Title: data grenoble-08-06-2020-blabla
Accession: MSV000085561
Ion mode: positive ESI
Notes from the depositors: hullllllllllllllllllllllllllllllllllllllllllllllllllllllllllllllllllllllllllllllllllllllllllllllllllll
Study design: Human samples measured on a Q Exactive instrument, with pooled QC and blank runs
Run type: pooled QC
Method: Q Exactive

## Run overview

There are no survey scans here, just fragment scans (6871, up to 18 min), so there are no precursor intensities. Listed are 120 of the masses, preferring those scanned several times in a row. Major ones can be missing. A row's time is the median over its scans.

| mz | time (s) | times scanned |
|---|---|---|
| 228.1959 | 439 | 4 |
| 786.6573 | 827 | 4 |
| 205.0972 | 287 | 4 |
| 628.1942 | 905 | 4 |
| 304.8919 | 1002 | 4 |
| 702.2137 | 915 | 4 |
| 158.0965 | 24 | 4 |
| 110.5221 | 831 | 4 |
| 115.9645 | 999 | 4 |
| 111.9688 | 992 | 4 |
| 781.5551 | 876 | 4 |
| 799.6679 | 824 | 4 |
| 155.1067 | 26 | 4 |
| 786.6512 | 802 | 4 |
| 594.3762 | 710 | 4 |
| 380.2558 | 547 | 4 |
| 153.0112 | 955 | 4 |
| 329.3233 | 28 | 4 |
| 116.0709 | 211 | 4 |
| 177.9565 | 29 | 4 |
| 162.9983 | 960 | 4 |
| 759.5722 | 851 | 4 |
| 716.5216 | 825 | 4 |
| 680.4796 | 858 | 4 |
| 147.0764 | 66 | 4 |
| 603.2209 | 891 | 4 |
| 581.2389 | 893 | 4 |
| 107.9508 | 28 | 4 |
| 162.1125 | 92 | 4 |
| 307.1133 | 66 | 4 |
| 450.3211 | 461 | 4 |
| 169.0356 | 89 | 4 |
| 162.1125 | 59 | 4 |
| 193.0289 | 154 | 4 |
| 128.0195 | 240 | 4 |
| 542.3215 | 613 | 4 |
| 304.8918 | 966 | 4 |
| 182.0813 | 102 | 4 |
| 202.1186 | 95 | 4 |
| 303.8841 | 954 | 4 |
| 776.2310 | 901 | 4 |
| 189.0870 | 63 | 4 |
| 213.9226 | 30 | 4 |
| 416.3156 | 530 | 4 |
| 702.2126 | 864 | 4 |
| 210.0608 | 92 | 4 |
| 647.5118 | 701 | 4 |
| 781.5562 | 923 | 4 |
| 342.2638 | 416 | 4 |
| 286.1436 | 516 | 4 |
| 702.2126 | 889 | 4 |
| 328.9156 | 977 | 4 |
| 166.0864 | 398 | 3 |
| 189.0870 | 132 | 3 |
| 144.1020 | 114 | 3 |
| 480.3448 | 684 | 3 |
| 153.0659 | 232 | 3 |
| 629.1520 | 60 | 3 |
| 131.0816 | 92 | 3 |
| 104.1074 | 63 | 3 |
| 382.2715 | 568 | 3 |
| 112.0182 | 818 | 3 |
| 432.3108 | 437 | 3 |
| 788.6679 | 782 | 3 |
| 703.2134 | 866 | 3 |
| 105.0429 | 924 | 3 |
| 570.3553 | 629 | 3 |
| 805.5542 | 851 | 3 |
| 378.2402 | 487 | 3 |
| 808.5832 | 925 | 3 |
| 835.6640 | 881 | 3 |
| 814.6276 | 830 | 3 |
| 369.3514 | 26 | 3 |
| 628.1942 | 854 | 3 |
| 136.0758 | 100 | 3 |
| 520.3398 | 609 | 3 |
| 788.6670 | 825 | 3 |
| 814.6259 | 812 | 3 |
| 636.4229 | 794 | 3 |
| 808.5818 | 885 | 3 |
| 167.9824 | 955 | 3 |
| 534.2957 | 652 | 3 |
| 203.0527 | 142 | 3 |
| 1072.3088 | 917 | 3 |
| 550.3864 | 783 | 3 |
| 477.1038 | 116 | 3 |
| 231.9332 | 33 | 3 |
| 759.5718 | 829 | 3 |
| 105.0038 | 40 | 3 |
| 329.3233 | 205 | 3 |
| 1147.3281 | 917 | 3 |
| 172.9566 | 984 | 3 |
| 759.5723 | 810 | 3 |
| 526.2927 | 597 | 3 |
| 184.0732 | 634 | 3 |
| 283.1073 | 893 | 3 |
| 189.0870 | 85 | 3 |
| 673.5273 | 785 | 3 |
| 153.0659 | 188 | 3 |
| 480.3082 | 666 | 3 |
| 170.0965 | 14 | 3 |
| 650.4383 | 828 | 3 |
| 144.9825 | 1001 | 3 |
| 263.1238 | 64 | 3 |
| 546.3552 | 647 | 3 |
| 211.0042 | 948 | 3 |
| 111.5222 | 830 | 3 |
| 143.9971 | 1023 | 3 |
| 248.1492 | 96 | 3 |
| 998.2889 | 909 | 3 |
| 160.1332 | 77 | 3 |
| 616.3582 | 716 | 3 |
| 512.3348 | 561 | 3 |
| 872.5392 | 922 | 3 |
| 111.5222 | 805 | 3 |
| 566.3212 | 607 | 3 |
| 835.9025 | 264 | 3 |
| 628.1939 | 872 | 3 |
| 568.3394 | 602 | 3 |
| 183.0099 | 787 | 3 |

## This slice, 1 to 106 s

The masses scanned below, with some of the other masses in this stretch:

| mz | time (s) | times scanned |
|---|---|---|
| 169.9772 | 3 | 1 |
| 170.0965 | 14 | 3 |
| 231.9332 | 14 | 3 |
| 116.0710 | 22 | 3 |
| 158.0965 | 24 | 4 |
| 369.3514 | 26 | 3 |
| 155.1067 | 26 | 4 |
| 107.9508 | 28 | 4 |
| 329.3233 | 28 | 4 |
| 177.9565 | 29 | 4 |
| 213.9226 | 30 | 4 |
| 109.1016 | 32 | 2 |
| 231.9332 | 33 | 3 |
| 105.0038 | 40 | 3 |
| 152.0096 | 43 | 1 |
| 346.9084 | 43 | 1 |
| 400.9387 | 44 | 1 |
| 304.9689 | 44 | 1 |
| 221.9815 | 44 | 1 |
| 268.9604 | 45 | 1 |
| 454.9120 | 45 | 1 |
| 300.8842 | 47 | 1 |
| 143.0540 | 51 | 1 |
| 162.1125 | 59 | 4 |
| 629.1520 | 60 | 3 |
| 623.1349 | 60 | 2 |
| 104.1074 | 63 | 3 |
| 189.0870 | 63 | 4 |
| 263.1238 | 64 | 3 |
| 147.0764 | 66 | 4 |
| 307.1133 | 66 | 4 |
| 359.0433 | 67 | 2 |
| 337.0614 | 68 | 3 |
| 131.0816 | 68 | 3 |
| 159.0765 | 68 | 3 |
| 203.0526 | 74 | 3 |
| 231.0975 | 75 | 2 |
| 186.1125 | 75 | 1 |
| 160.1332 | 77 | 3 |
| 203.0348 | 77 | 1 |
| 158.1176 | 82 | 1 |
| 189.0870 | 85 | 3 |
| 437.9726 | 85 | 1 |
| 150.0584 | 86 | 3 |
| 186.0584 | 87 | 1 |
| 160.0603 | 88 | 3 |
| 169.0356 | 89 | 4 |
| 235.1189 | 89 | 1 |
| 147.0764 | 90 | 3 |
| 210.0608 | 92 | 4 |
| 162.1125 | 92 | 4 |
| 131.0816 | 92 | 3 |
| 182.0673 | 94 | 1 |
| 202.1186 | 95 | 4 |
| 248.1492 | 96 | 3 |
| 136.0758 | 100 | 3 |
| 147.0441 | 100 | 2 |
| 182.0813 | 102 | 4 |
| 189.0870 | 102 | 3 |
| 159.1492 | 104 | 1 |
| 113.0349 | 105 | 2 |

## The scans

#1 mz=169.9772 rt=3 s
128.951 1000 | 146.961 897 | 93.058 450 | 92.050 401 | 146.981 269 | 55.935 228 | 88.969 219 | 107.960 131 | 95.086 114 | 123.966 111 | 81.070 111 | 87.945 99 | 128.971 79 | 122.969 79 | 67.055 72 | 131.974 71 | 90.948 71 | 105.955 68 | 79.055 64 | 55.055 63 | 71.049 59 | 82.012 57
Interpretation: Likely inorganic or metal-containing ion. Confidence 0.80.

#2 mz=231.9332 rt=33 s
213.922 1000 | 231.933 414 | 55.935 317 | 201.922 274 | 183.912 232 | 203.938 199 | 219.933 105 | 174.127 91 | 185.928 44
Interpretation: Likely inorganic or metal-containing ion. Confidence 0.80.

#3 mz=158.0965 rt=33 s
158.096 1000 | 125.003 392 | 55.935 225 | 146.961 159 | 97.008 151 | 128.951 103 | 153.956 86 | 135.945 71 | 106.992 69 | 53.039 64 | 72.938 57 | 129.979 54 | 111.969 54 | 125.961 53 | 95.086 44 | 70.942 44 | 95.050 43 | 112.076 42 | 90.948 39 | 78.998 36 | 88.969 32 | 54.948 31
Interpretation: No confident formula. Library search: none.

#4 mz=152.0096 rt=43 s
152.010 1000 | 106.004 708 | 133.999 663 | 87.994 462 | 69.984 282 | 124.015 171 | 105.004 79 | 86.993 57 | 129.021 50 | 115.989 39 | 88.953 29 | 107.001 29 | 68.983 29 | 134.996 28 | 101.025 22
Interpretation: Neutral losses: H2O to 133.999, CO to 124.015, CH2O2 to 106.004, CH2O2 + H2O to 87.994. No confident formula. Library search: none.

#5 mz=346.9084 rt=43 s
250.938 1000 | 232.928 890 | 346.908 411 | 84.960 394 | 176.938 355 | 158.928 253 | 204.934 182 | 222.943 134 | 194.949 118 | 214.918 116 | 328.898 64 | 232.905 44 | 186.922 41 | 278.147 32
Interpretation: Likely inorganic or metal-containing ion. Confidence 0.80.

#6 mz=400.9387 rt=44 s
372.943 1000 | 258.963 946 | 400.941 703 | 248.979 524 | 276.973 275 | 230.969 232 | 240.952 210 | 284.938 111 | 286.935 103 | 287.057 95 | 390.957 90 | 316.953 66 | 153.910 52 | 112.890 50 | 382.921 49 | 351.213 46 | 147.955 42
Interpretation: Likely inorganic or metal-containing ion. Confidence 0.80.

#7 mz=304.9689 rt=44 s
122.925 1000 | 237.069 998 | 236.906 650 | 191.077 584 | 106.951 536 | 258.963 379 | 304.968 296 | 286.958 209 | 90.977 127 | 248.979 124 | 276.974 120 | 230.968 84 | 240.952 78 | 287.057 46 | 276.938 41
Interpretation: Likely inorganic or metal-containing ion. Confidence 0.80.

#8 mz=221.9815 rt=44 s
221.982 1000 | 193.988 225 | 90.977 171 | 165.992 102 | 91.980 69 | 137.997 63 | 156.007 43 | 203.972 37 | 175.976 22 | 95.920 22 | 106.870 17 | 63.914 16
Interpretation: Likely inorganic or metal-containing ion. Confidence 0.65.

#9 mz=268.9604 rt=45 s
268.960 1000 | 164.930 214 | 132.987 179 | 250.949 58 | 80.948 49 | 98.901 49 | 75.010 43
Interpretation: Likely inorganic or metal-containing ion. Confidence 0.80.

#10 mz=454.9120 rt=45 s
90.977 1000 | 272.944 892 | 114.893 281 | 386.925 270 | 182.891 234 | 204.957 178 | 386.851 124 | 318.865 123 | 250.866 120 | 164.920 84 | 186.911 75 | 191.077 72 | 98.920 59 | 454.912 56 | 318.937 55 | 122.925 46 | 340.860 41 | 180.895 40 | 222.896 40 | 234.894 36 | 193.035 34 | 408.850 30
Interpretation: Likely inorganic or metal-containing ion. Confidence 0.80.

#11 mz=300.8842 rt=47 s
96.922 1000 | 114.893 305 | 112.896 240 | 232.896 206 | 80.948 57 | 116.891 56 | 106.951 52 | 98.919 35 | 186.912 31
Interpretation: Likely inorganic or metal-containing ion. Confidence 0.80.

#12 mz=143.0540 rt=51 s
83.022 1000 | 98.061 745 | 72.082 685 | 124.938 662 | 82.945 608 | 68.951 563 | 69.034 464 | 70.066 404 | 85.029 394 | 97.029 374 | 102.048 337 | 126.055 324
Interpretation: Ion formula probably C2H8N4NaO2+. Another ion of the same compound would help confirm this.

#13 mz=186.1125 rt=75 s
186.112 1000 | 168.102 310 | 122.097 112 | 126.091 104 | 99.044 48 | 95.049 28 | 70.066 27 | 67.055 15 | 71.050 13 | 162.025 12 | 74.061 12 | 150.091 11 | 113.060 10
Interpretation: C9H16NO3+; most likely C9H15NO3 as [M+H]+. No structure assigned. Confidence 0.84.
Annotated peaks:
  67.055 = C5H7+ (C4H9NO3 lost)
  70.066 = C4H8N+ (C5H8O3 lost)
  71.050 = C4H7O+ (C5H9NO2 lost)
  95.049 = C6H7O+ (C3H9NO2 lost)
  99.044 = C5H7O2+ (C4H9NO lost)
  122.097 = C8H12N+ (CH2O2 + H2O lost)
  126.091 = C7H12NO+ (C2H4O2 lost)
  168.102 = C9H14NO2+ (H2O lost)
  186.112 = C9H16NO3+ precursor

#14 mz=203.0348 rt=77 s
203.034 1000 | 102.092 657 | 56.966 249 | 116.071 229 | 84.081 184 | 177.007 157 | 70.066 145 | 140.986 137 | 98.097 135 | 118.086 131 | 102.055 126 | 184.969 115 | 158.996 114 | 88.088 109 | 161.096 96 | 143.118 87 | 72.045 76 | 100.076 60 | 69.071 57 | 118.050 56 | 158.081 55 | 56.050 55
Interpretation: No confident formula. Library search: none.

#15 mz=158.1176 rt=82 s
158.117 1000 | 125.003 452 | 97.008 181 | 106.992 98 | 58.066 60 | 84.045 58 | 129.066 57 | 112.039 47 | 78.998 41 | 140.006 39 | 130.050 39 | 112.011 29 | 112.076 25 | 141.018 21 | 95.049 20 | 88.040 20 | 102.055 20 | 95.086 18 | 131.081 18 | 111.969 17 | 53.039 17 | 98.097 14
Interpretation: Ion formula probably C8H16NO2+. Another ion of the same compound would help confirm this.

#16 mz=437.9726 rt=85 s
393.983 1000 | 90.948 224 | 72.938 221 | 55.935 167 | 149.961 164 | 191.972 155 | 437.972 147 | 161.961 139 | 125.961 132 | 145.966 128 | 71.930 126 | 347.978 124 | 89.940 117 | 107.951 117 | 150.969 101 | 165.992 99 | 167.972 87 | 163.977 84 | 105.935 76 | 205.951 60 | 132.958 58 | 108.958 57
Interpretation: Likely inorganic or metal-containing ion. Confidence 0.80.

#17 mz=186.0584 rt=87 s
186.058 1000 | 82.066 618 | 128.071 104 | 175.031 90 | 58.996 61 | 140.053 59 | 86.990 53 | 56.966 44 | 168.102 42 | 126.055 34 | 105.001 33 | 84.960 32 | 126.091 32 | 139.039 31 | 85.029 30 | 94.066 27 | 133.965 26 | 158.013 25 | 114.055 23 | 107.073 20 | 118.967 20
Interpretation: Ion formula probably C8H12NO2S+. The call may need more than this one scan. Confidence 0.64.
Annotated peaks:
  58.996 = C2H3S+ (C6H9NO2 lost)
  82.066 = C5H8N+ (C3H4O2S lost)
  85.029 = C4H5O2+ (C4H7NS lost)
  86.990 = C3H3OS+ (C5H9NO lost)
  94.066 = C6H8N+ (C2H4O2S lost)
  105.001 = C3H5O2S+ (C5H7N lost)
  126.055 = C6H8NO2+ (C2H4S lost)
  126.091 = C7H12NO+ (COS lost)
  128.071 = C6H10NO2+ (C2H2S lost)
  140.053 = C7H10NS+ (CH2O2 lost)
  186.058 = C8H12NO2S+ precursor

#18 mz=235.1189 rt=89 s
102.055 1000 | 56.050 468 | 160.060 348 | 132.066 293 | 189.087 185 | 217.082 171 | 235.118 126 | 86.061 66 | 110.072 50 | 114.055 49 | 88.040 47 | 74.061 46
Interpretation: Ion formula probably C11H15N4O2+. The call may need more than this one scan. Confidence 0.73.
Possible structures for C11H14N4O2 [M+H]+ (probability):
  Cyclo(his-pro), O=C1C(Cc2cnc[nH]2)N=C(O)C2CCCN12: 0.44
  other: 0.56
Annotated peaks:
  56.050 = C3H6N+ (C8H9N3O2 lost)
  74.061 = C3H8NO+ (C8H7N3O lost)
  86.061 = C4H8NO+ (C7H7N3O lost)
  88.040 = C3H6NO2+ (C8H9N3 lost)
  102.055 = C4H8NO2+ (C7H7N3 lost)
  110.072 = C5H8N3+ (C6H7NO2 lost)
  114.055 = C5H8NO2+ (C6H7N3 lost)
  235.118 = C11H15N4O2+ precursor

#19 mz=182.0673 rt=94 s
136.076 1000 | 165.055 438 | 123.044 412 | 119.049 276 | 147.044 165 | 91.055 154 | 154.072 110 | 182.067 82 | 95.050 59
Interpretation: Ion formula probably C6H8N5O2+. The call may need more than this one scan.

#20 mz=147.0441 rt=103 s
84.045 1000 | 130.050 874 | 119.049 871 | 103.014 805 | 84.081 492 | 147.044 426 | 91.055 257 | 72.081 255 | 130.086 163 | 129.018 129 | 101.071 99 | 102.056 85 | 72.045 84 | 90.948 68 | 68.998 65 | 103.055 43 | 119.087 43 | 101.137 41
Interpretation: Neutral losses: CO to 119.049. No confident formula. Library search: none.

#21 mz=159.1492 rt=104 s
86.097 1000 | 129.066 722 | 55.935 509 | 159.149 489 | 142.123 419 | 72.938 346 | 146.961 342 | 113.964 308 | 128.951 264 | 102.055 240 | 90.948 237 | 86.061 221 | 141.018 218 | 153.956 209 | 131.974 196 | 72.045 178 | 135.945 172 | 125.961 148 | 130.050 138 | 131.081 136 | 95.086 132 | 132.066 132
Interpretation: [M+H]+ of C8H18N2O, probably C3:0 Cadaverine, CCC(=O)NCCCCCN. Some main peaks are unassigned, so the spectrum may be mixed.

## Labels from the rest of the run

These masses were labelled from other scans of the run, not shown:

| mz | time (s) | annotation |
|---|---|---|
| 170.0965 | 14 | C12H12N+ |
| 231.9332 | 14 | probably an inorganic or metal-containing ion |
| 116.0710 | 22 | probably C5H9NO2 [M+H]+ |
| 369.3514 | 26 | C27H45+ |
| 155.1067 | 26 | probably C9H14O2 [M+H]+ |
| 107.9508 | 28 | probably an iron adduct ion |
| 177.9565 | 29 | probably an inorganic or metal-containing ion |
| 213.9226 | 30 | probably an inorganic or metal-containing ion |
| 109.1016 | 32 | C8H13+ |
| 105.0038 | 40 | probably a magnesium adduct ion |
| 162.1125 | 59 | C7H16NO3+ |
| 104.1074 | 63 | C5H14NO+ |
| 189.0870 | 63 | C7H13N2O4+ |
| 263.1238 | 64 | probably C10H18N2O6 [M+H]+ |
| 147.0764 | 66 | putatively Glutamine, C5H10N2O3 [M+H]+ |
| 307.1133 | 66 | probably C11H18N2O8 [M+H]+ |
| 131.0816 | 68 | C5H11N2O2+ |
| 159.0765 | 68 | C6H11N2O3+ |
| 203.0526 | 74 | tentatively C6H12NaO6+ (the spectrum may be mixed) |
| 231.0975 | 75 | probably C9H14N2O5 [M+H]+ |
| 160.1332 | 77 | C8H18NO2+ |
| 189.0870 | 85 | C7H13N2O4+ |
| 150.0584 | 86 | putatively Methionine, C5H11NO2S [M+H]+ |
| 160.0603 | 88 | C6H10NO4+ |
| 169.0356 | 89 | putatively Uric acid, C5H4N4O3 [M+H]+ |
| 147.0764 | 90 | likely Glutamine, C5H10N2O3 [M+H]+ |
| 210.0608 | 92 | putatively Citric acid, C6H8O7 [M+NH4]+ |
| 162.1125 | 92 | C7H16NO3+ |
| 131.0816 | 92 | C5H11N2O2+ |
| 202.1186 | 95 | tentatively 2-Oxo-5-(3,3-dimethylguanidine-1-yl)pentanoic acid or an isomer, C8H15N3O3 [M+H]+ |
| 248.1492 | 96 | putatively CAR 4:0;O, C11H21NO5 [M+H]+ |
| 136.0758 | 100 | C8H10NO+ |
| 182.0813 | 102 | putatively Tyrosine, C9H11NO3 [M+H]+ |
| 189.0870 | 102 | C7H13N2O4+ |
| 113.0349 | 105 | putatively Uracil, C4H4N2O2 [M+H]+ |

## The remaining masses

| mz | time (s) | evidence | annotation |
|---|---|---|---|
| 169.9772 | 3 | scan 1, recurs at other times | probably an inorganic or metal-containing ion (perhaps background, or a peak's tail) |
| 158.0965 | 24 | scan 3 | unassigned |
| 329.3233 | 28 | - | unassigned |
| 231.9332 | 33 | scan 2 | probably an inorganic or metal-containing ion |
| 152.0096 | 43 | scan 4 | unassigned |
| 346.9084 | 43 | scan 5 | probably an inorganic or metal-containing ion |
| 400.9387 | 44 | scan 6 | probably an inorganic or metal-containing ion |
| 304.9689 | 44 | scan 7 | probably an inorganic or metal-containing ion |
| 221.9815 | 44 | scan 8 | probably an inorganic or metal-containing ion |
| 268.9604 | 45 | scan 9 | probably an inorganic or metal-containing ion |
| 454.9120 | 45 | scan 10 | probably an inorganic or metal-containing ion |
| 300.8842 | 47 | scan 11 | probably an inorganic or metal-containing ion |
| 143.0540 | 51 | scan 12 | tentatively C2H8N4NaO2+ |
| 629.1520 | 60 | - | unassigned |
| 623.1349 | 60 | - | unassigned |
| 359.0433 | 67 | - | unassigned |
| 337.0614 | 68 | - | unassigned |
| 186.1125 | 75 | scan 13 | probably C9H15NO3 [M+H]+ |
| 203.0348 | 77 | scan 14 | unassigned |
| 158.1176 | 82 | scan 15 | tentatively C8H16NO2+ |
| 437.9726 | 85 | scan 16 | probably an inorganic or metal-containing ion |
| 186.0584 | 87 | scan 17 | tentatively C8H12NO2S+ |
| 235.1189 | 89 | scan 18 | tentatively C11H15N4O2+ |
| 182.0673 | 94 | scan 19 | tentatively C6H8N5O2+ |
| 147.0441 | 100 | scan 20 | unassigned |
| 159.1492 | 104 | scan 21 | likely C3:0 Cadaverine, C8H18N2O [M+H]+ (the spectrum may be mixed) |